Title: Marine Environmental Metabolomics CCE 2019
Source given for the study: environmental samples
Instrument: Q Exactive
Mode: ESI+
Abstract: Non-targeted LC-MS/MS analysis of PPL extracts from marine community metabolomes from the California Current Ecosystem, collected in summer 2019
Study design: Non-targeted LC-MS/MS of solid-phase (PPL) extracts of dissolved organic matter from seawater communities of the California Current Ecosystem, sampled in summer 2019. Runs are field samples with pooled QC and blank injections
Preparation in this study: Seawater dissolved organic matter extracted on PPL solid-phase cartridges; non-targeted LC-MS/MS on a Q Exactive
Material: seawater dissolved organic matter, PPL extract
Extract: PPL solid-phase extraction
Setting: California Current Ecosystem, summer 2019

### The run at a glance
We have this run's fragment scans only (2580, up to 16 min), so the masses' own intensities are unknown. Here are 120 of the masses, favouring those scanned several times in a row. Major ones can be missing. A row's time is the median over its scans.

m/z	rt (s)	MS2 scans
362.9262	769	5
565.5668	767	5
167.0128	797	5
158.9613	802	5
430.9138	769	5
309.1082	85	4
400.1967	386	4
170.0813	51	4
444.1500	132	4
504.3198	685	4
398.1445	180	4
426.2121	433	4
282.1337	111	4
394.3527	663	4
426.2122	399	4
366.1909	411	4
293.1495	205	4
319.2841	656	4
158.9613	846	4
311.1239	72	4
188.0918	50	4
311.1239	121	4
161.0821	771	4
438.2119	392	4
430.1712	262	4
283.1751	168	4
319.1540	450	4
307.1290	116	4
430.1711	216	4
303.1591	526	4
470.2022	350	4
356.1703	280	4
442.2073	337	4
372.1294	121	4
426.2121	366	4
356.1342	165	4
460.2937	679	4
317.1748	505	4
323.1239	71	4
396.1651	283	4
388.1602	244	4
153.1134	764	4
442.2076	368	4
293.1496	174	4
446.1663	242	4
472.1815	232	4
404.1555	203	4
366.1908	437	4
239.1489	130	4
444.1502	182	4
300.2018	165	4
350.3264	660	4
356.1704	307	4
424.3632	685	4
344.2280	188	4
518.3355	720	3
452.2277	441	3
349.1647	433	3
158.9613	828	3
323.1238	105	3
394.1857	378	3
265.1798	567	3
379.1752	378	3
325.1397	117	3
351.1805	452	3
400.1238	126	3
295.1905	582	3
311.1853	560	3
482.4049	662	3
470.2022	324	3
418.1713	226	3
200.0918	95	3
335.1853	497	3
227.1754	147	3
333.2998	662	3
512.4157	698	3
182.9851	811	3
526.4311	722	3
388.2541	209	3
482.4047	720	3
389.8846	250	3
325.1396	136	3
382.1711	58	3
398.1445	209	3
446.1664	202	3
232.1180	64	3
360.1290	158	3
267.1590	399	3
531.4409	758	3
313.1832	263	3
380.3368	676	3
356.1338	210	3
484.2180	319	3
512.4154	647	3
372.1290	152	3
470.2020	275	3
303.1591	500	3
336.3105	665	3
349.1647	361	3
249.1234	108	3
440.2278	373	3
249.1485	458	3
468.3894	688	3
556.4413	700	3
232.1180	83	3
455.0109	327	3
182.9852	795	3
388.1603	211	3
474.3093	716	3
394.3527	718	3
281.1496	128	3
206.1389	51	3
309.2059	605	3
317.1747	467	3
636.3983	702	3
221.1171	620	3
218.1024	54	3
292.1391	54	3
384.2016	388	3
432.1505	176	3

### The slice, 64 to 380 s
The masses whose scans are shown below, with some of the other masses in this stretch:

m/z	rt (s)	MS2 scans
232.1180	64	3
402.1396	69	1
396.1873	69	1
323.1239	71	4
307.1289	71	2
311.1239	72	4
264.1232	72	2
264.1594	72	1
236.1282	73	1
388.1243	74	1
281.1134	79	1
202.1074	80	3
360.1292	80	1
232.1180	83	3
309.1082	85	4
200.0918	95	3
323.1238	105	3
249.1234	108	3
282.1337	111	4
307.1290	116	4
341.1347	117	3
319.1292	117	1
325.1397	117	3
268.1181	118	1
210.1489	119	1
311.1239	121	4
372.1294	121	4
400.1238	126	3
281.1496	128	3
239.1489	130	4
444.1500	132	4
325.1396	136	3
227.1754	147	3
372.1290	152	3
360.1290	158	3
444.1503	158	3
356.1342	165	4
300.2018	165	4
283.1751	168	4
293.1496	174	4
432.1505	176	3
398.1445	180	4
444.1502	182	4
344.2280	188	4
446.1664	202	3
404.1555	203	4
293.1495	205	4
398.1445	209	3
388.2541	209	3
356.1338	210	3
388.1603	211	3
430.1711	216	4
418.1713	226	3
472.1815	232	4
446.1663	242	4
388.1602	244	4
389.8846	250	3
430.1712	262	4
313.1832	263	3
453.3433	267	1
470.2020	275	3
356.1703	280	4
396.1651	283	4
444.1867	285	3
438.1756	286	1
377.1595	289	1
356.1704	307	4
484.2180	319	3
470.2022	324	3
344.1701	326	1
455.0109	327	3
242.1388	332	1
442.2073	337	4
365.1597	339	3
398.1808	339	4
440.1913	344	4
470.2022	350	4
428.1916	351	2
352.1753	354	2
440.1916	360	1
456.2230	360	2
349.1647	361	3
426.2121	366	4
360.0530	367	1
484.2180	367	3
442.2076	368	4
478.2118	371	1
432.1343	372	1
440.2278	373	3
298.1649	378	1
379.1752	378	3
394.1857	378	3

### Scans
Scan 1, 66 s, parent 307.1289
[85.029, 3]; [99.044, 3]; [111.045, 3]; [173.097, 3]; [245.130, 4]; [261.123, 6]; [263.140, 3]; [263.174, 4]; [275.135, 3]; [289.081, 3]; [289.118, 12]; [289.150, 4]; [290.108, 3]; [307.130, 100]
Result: Ion formula C15H19N2O5+; adduct and structure open.
Peaks: 307.130 C15H19N2O5+ (precursor) | 289.118 C15H17N2O4+ (H2O lost) | 263.140 C14H19N2O3+ (CO2 lost) | 245.130 C14H17N2O2+ (CH2O3 lost) | 173.097 C12H13O+ (C3H6N2O4 lost) | 111.045 C6H7O2+ (C9H12N2O3 lost) | 99.044 C5H7O2+ | 85.029 C4H5O2+

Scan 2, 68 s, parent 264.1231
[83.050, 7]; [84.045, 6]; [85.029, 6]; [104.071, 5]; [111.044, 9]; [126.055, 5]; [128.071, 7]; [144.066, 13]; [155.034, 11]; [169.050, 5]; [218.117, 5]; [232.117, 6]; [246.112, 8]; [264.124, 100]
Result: Ion formula C14H18NO4+; adduct and structure open.
Peaks: 264.124 C14H18NO4+ (precursor) | 169.050 C8H9O4+ (C6H9N lost) | 155.034 C7H7O4+ (C7H11N lost) | 144.066 C6H10NO3+ (C8H8O lost) | 128.071 C6H10NO2+ (C8H8O2 lost) | 126.055 C6H8NO2+ (C8H10O2 lost) | 111.044 C6H7O2+ (C8H11NO2 lost) | 104.071 C4H10NO2+ (C10H8O2 lost) | 85.029 C4H5O2+ (C10H13NO2 lost) | 84.045 C4H6NO+ (C10H12O3 lost) | 83.050 C5H7O+ (C9H11NO3 lost)

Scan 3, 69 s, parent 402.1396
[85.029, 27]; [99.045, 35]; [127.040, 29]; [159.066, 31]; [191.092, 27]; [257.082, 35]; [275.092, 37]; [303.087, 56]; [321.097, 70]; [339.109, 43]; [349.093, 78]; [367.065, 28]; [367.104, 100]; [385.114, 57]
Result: Ion C17H24NO10+, likely [M+NH4]+ of C17H20O10; structure open.
Peaks: 385.114 C17H21O10+ (NH3 lost) | 367.104 C17H19O9+ (H2O + NH3 lost) | 349.093 C17H17O8+ (2 H2O + NH3 lost) | 339.109 C16H19O8+ (CH5NO2 lost) | 321.097 C16H17O7+ | 303.087 C16H15O6+ | 275.092 C15H15O5+ | 257.082 C15H13O4+ | 191.092 C8H15O5+ | 159.066 C7H11O4+ | 127.040 C6H7O3+ | 99.045 C5H7O2+ | 85.029 C4H5O2+

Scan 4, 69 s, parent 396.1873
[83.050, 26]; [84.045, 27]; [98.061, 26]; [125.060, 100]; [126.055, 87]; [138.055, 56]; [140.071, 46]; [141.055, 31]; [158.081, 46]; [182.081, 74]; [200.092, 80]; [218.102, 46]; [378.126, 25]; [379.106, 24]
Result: Ion C16H30NO10+, likely [M+H]+ of C16H29NO10; structure open. Likely class: Organooxygen compounds.
Peaks: 218.102 C9H16NO5+ (C7H14O5 lost) | 200.092 C9H14NO4+ (C7H16O6 lost) | 182.081 C9H12NO3+ | 158.081 C7H12NO3+ | 141.055 C7H9O3+ | 140.071 C7H10NO2+ | 138.055 C7H8NO2+ | 126.055 C6H8NO2+ | 125.060 C7H9O2+ | 98.061 C5H8NO+ | 84.045 C4H6NO+ | 83.050 C5H7O+

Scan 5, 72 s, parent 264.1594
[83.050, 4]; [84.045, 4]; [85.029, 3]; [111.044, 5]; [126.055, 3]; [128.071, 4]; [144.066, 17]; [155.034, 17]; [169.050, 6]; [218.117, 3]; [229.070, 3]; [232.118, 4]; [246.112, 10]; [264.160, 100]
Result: Ion formula C15H22NO3+; adduct and structure open.
Peaks: 264.160 C15H22NO3+ (precursor) | 218.117 C13H16NO2+ (C2H6O lost) | 144.066 C6H10NO3+ (C9H12 lost) | 128.071 C6H10NO2+ (C9H12O lost) | 126.055 C6H8NO2+ (C9H14O lost) | 111.044 C6H7O2+ (C9H15NO lost) | 85.029 C4H5O2+ (C11H17NO lost) | 84.045 C4H6NO+ (C11H16O2 lost) | 83.050 C5H7O+ (C10H15NO2 lost)

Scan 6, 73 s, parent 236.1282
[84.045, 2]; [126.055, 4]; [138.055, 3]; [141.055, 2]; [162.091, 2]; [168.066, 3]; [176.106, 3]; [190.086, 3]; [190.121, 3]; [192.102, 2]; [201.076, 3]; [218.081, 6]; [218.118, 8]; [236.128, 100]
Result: Ion formula C13H18NO3+; adduct and structure open.
Peaks: 236.128 C13H18NO3+ (precursor) | 218.118 C13H16NO2+ (H2O lost) | 192.102 C11H14NO2+ (C2H4O lost) | 168.066 C8H10NO3+ (C5H8 lost) | 162.091 C10H12NO+ (C3H6O2 lost) | 141.055 C7H9O3+ (C6H9N lost) | 138.055 C7H8NO2+ (C6H10O lost) | 126.055 C6H8NO2+ (C7H10O lost) | 84.045 C4H6NO+ (C9H12O2 lost)

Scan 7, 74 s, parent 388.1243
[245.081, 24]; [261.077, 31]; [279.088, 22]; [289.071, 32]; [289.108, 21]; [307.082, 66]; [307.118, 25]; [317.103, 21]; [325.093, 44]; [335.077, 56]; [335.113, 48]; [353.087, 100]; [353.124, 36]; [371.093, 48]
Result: Ion C16H22NO10+, likely [M+NH4]+ of C16H18O10; structure open.
Peaks: 353.087 C16H17O9+ (H2O + NH3 lost) | 335.077 C16H15O8+ (2 H2O + NH3 lost) | 325.093 C15H17O8+ (CH5NO2 lost) | 307.082 C15H15O7+ | 289.071 C15H13O6+ | 279.088 C14H15O6+ (C2H7NO4 lost) | 261.077 C14H13O5+ | 245.081 C14H13O4+

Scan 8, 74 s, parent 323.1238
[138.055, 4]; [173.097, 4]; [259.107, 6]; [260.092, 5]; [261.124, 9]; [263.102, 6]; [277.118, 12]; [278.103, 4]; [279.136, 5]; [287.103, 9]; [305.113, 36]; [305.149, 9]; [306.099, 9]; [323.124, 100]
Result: Ion formula C15H19N2O6+; adduct and structure open.
Peaks: 323.124 C15H19N2O6+ (precursor) | 306.099 C15H16NO6+ (NH3 lost) | 305.113 C15H17N2O5+ (H2O lost) | 287.103 C15H15N2O4+ (2 H2O lost) | 278.103 C14H16NO5+ (CH3NO lost) | 261.124 C14H17N2O3+ (CH2O3 lost) | 260.092 C14H14NO4+ (CH5NO2 lost) | 259.107 C11H17NO6+• | 173.097 C12H13O+ (C3H6N2O5 lost) | 138.055 C7H8NO2+ (C8H11NO4 lost)

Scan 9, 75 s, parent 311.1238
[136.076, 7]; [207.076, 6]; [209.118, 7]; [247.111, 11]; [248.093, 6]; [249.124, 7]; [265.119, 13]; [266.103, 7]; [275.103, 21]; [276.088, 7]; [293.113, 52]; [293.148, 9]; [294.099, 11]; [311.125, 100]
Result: Ion C14H19N2O6+, likely [M+H]+ of C14H18N2O6; structure open.
Peaks: 311.125 C14H19N2O6+ (precursor) | 294.099 C14H16NO6+ (NH3 lost) | 293.113 C14H17N2O5+ (H2O lost) | 276.088 C14H14NO5+ (H2O + NH3 lost) | 275.103 C14H15N2O4+ (2 H2O lost) | 266.103 C13H16NO5+ (CH3NO lost) | 265.119 C13H17N2O4+ (CH2O2 lost) | 249.124 C13H17N2O3+ (CH2O3 lost) | 248.093 C13H14NO4+ (CH5NO2 lost) | 209.118 C12H17O3+ (C2H2N2O3 lost) | 207.076 C10H11N2O3+ (C4H8O3 lost) | 136.076 C8H10NO+ (C6H9NO5 lost)

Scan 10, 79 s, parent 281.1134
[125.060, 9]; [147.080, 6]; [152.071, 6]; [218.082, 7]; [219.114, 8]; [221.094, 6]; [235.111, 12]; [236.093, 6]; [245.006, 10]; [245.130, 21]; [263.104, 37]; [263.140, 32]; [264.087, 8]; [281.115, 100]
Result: Ion formula C13H17N2O5+; adduct and structure open.
Peaks: 281.115 C13H17N2O5+ (precursor) | 264.087 C13H14NO5+ (NH3 lost) | 263.104 C13H15N2O4+ (H2O lost) | 236.093 C12H14NO4+ (CH3NO lost) | 221.094 C11H13N2O3+ (C2H4O2 lost) | 219.114 C12H15N2O2+ (CH2O3 lost) | 218.082 C12H12NO3+ (CH5NO2 lost) | 152.071 C8H10NO2+ (C5H7NO3 lost) | 147.080 C10H11O+ (C3H6N2O4 lost) | 125.060 C7H9O2+ (C6H8N2O3 lost)

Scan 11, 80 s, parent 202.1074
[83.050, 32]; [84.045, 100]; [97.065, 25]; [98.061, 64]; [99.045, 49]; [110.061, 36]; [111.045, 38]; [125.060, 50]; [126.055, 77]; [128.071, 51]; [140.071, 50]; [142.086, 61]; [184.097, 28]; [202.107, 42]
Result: Ion formula C9H16NO4+; adduct and structure open.
Peaks: 202.107 C9H16NO4+ (precursor) | 184.097 C9H14NO3+ (H2O lost) | 142.086 C7H12NO2+ (C2H4O2 lost) | 140.071 C7H10NO2+ (C2H6O2 lost) | 128.071 C6H10NO2+ (C3H6O2 lost) | 126.055 C6H8NO2+ (C3H8O2 lost) | 125.060 C7H9O2+ (C2H7NO2 lost) | 111.045 C6H7O2+ (C3H9NO2 lost) | 110.061 C6H8NO+ (C3H8O3 lost) | 99.045 C5H7O2+ (C4H9NO2 lost) | 98.061 C5H8NO+ (C4H8O3 lost) | 97.065 C6H9O+ (C3H7NO3 lost) | 84.045 C4H6NO+ (C5H10O3 lost) | 83.050 C5H7O+ (C4H9NO3 lost)

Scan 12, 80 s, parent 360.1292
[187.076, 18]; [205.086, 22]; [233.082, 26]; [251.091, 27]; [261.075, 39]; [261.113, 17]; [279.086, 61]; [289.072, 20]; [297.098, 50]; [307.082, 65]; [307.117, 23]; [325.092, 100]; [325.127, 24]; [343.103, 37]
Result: Ion C15H22NO9+, likely [M+NH4]+ of C15H18O9; structure open.
Peaks: 343.103 C15H19O9+ (NH3 lost) | 325.092 C15H17O8+ (H2O + NH3 lost) | 307.082 C15H15O7+ (2 H2O + NH3 lost) | 297.098 C14H17O7+ (CH5NO2 lost) | 289.072 C15H13O6+ | 279.086 C14H15O6+ | 233.082 C13H13O4+ | 205.086 C12H13O3+ (C3H9NO6 lost) | 187.076 C12H11O2+

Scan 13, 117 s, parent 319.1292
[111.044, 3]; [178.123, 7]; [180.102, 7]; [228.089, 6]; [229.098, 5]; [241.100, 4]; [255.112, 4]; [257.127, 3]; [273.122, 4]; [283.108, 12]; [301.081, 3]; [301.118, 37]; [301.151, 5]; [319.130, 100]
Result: Ion formula C16H19N2O5+; adduct and structure open.

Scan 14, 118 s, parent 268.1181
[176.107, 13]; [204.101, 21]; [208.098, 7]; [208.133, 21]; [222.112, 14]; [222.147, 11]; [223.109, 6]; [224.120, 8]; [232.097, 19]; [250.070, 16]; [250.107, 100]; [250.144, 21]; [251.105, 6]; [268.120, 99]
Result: Mass differences fit 2 H2O to 232.097, CH2O2 to 222.112.

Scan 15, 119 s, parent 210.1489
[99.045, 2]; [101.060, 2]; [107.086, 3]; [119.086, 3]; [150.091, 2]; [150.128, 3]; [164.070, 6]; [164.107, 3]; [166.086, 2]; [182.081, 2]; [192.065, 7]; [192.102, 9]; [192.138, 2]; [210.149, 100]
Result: Ion C12H20NO2+, likely [M+H]+ of C12H19NO2; structure open.
Peaks: 210.149 C12H20NO2+ (precursor) | 166.086 C9H12NO2+ (C3H8 lost) | 164.107 C10H14NO+ (C2H6O lost) | 150.128 C10H16N+ (C2H4O2 lost) | 119.086 C9H11+ (C3H9NO2 lost) | 107.086 C8H11+ (C4H9NO2 lost) | 101.060 C5H9O2+ (C7H11N lost) | 99.045 C5H7O2+ (C7H13N lost)

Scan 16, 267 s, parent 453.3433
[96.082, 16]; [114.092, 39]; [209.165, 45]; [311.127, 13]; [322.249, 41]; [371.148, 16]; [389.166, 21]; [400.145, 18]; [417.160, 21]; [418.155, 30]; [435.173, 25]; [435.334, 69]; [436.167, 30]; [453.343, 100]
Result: Ion formula C24H45N4O4+; adduct and structure open. Likely class: Lactams. A better scan would help confirm this.
Peaks: 453.343 C24H45N4O4+ (precursor) | 435.334 C24H43N4O3+ (H2O lost) | 209.165 C12H21N2O+ | 114.092 C6H12NO+ | 96.082 C6H10N+

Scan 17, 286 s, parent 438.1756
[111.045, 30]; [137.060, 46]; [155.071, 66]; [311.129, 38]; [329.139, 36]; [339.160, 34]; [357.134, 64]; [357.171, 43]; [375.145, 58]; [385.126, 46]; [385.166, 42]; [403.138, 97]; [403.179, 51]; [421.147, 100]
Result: Low-mass fragments fit 155.071 C8H11O3+, 111.045 C6H7O2+.

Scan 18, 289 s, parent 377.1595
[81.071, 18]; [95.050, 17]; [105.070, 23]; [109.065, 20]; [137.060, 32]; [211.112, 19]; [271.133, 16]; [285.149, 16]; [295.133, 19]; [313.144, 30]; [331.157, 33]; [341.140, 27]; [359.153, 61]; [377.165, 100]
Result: Mass differences fit 2 H2O to 341.140, CH2O2 + H2O to 313.144. Low-mass fragments fit 109.065 C7H9O+, 105.070 C8H9+, 95.050 C6H7O+, 81.071 C6H9+.

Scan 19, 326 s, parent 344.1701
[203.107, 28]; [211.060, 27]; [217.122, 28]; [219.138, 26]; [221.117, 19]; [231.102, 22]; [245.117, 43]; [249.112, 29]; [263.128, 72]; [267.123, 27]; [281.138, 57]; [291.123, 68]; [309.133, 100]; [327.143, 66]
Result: Ion C16H26NO7+, likely [M+NH4]+ of C16H22O7; structure open.
Peaks: 309.133 C16H21O6+ (H2O + NH3 lost) | 291.123 C16H19O5+ (2 H2O + NH3 lost) | 267.123 C14H19O5+ (C2H7NO2 lost) | 263.128 C15H19O4+ | 249.112 C14H17O4+ | 245.117 C15H17O3+ | 231.102 C14H15O3+ | 221.117 C13H17O3+ (C3H9NO4 lost) | 219.138 C14H19O2+ (C2H7NO5 lost) | 217.122 C14H17O2+ | 211.060 C10H11O5+ (C6H15NO2 lost) | 203.107 C13H15O2+

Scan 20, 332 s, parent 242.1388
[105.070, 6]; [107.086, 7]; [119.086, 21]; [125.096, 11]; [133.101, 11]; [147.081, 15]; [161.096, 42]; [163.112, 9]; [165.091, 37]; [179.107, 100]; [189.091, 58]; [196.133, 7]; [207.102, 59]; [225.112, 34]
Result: Ion C12H20NO4+, likely [M+NH4]+ of C12H16O4; structure open.
Peaks: 225.112 C12H17O4+ (NH3 lost) | 207.102 C12H15O3+ (H2O + NH3 lost) | 196.133 C11H18NO2+ (CH2O2 lost) | 189.091 C12H13O2+ (2 H2O + NH3 lost) | 179.107 C11H15O2+ (CH5NO2 lost) | 165.091 C10H13O2+ (C2H7NO2 lost) | 163.112 C11H15O+ (CH5NO3 lost) | 161.096 C11H13O+ | 147.081 C10H11O+ | 125.096 C8H13O+ (C4H7NO3 lost) | 119.086 C9H11+ (C3H9NO4 lost) | 107.086 C8H11+ (C4H9NO4 lost) | 105.070 C8H9+ (C4H11NO4 lost)

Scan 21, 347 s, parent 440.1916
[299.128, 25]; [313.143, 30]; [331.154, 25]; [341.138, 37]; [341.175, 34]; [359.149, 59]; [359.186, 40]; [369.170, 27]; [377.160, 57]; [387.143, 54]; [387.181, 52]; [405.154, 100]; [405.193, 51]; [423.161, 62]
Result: Ion C21H30NO9+, likely [M+NH4]+ of C21H26O9; structure open.

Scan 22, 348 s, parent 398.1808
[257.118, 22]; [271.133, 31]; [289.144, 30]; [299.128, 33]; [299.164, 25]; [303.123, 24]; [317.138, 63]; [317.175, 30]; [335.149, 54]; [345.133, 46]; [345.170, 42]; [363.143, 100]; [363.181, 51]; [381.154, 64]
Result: Ion C19H28NO8+, likely [M+NH4]+ of C19H24O8; structure open.
Peaks: 335.149 C18H23O6+ (CH5NO2 lost) | 317.138 C18H21O5+ | 303.123 C17H19O5+ | 299.128 C18H19O4+ | 289.144 C17H21O4+ (C2H7NO4 lost) | 271.133 C17H19O3+ | 257.118 C16H17O3+

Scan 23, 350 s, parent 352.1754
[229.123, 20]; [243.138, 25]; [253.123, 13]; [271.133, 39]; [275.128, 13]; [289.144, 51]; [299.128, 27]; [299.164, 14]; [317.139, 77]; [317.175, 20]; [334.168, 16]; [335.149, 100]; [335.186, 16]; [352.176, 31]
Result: Ion C18H26NO6+, likely [M+NH4]+ of C18H22O6; structure open.
Peaks: 352.176 C18H26NO6+ (precursor) | 317.139 C18H21O5+ (H2O + NH3 lost) | 299.128 C18H19O4+ (2 H2O + NH3 lost) | 289.144 C17H21O4+ (CH5NO2 lost) | 275.128 C16H19O4+ (C2H7NO2 lost) | 271.133 C17H19O3+ | 253.123 C17H17O2+ | 243.138 C16H19O2+ (C2H7NO4 lost) | 229.123 C15H17O2+ (C3H9NO4 lost)

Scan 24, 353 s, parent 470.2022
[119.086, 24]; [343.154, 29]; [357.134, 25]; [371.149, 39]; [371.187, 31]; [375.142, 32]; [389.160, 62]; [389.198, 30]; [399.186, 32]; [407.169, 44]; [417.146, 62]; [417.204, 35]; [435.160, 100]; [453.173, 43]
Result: Ion C22H32NO10+, likely [M+NH4]+ of C22H28O10; structure open.

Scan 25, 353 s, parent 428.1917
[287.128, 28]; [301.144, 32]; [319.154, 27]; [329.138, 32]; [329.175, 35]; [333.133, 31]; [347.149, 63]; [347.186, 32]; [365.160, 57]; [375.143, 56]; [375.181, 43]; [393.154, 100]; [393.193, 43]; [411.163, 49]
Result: Ion C20H30NO9+, likely [M+NH4]+ of C20H26O9; structure open.

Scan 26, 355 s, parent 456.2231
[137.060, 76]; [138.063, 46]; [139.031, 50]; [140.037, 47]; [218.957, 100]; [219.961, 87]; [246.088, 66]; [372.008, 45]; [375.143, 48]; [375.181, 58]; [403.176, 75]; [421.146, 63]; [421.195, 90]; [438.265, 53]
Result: Ion formula C22H34NO9+; adduct and structure open.

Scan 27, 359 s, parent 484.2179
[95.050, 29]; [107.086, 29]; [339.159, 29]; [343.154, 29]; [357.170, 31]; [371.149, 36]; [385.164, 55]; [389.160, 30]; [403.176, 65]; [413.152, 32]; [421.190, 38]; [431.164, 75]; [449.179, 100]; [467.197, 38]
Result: Ion C23H34NO10+, likely [M+NH4]+ of C23H30O10; structure open.
Peaks: 403.176 C22H27O7+ | 389.160 C21H25O7+ | 371.149 C21H23O6+ | 357.170 C21H25O5+ | 343.154 C20H23O5+ | 339.159 C21H23O4+ | 107.086 C8H11+ | 95.050 C6H7O+

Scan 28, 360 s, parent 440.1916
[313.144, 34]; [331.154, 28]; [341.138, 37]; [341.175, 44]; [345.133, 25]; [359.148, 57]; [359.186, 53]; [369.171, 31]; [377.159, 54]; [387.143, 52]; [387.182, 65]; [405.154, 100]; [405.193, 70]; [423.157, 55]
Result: Ion C21H30NO9+, likely [M+NH4]+ of C21H26O9; structure open.

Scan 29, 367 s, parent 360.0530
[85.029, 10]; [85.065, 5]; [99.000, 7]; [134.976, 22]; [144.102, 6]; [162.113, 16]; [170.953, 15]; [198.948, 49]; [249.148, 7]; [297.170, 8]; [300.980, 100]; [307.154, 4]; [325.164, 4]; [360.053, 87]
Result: Mass differences fit C3H9N to 300.980. Low-mass fragments fit 144.102 C7H14NO2+, 85.029 C4H5O2+.

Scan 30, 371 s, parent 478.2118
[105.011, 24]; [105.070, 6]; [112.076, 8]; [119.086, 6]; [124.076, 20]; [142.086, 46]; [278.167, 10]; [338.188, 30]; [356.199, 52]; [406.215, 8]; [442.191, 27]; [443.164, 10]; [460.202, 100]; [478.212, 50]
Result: Tentative formulas, best first: C23H38Cl2NO5+, score 0.10. Mass differences fit H2O to 460.202, 2 H2O to 442.191. Low-mass fragments fit 142.086 C7H12NO2+, 124.076 C7H10NO+, 119.086 C9H11+, 112.076 C6H10NO+, 105.070 C8H9+.

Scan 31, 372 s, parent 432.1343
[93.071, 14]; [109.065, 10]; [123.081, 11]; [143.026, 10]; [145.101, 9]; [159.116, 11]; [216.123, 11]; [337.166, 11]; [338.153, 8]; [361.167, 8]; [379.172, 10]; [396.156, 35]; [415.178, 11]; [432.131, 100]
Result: Low-mass fragments fit 123.081 C8H11O+, 109.065 C7H9O+, 93.071 C7H9+.

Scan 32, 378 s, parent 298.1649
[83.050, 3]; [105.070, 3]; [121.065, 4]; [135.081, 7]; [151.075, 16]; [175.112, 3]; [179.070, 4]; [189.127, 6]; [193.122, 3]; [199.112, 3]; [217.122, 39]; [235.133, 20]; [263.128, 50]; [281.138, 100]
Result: Ion C15H24NO5+, likely [M+NH4]+ of C15H20O5; structure open.
Peaks: 281.138 C15H21O5+ (NH3 lost) | 263.128 C15H19O4+ (H2O + NH3 lost) | 235.133 C14H19O3+ (CH5NO2 lost) | 217.122 C14H17O2+ | 189.127 C13H17O+ (C2H7NO4 lost) | 151.075 C9H11O2+ (C6H13NO3 lost) | 135.081 C9H11O+ (C6H13NO4 lost) | 121.065 C8H9O+ (C7H15NO4 lost)

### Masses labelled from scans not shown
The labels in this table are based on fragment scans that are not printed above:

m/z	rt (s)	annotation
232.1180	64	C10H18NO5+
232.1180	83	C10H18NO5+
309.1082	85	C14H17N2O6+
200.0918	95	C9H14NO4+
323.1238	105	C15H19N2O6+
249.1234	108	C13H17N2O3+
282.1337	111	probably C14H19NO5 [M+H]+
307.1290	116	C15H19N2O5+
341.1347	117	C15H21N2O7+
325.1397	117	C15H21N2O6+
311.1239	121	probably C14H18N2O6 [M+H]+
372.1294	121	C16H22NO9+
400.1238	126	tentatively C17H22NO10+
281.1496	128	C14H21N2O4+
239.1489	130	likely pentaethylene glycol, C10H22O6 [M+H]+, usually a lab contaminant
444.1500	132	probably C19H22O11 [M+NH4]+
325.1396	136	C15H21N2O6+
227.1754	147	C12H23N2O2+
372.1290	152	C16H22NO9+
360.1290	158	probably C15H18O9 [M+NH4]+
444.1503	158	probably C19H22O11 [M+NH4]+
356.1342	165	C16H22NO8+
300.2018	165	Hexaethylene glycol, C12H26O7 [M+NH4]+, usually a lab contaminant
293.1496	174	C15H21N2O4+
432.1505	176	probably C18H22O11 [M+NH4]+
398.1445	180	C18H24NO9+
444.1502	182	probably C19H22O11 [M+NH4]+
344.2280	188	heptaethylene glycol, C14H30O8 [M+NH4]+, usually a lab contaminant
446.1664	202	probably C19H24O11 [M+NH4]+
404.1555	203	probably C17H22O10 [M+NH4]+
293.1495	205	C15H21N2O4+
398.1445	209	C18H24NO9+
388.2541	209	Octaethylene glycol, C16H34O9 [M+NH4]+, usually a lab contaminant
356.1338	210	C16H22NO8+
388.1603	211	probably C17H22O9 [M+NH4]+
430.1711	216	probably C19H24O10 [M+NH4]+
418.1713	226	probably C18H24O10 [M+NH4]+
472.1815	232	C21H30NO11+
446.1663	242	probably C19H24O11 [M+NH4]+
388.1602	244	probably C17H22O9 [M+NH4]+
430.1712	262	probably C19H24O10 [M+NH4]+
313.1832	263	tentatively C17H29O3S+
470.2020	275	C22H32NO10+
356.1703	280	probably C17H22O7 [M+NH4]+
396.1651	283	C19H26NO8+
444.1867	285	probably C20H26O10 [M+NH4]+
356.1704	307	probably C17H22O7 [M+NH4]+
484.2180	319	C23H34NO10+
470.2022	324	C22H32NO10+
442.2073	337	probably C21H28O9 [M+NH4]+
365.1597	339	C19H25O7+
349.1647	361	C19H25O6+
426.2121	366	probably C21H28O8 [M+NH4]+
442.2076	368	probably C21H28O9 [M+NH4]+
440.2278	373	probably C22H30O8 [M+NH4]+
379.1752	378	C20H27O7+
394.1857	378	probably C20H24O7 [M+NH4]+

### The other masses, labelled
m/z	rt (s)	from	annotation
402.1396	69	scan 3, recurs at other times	probably C17H20O10 [M+NH4]+ (perhaps background, or a peak's tail)
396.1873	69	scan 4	probably C16H29NO10 [M+H]+
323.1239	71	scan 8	C15H19N2O6+
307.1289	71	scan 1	C15H19N2O5+
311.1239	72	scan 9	probably C14H18N2O6 [M+H]+
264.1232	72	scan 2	C14H18NO4+
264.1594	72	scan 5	C15H22NO3+
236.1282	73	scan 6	C13H18NO3+
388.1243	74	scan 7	probably C16H18O10 [M+NH4]+
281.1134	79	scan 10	C13H17N2O5+
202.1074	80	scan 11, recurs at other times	C9H16NO4+ (perhaps background, or a peak's tail)
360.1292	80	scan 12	probably C15H18O9 [M+NH4]+
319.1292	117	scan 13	probably C16H19N2O5+
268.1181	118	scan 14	unlabelled
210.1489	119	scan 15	probably C12H19NO2 [M+H]+
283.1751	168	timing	probably [M+H]+ of the molecule that gives 300.2018 (Hexaethylene glycol), usually a lab contaminant
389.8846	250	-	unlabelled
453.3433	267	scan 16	probably C24H45N4O4+
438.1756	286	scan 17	unlabelled
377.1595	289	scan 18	unlabelled
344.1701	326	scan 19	probably C16H22O7 [M+NH4]+
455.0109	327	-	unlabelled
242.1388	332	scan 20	probably C12H16O4 [M+NH4]+
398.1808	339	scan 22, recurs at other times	probably C19H24O8 [M+NH4]+ (perhaps background, or a peak's tail)
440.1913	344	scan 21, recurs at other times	probably C21H26O9 [M+NH4]+ (perhaps background, or a peak's tail)
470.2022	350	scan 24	probably C22H28O10 [M+NH4]+
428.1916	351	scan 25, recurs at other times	probably C20H26O9 [M+NH4]+ (perhaps background, or a peak's tail)
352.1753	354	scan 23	probably C18H22O6 [M+NH4]+
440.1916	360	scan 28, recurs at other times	probably C21H26O9 [M+NH4]+ (perhaps background, or a peak's tail)
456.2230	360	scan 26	probably C22H34NO9+
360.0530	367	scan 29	unlabelled
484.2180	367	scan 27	probably C23H30O10 [M+NH4]+
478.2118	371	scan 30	unlabelled
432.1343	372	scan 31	unlabelled
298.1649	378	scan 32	probably C15H20O5 [M+NH4]+

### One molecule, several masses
- At 165 s, 2 masses probably come from one molecule, Hexaethylene glycol (C12H26O7), usually a lab contaminant: 300.2018 [M+NH4]+ and 283.1751 [M+H]+.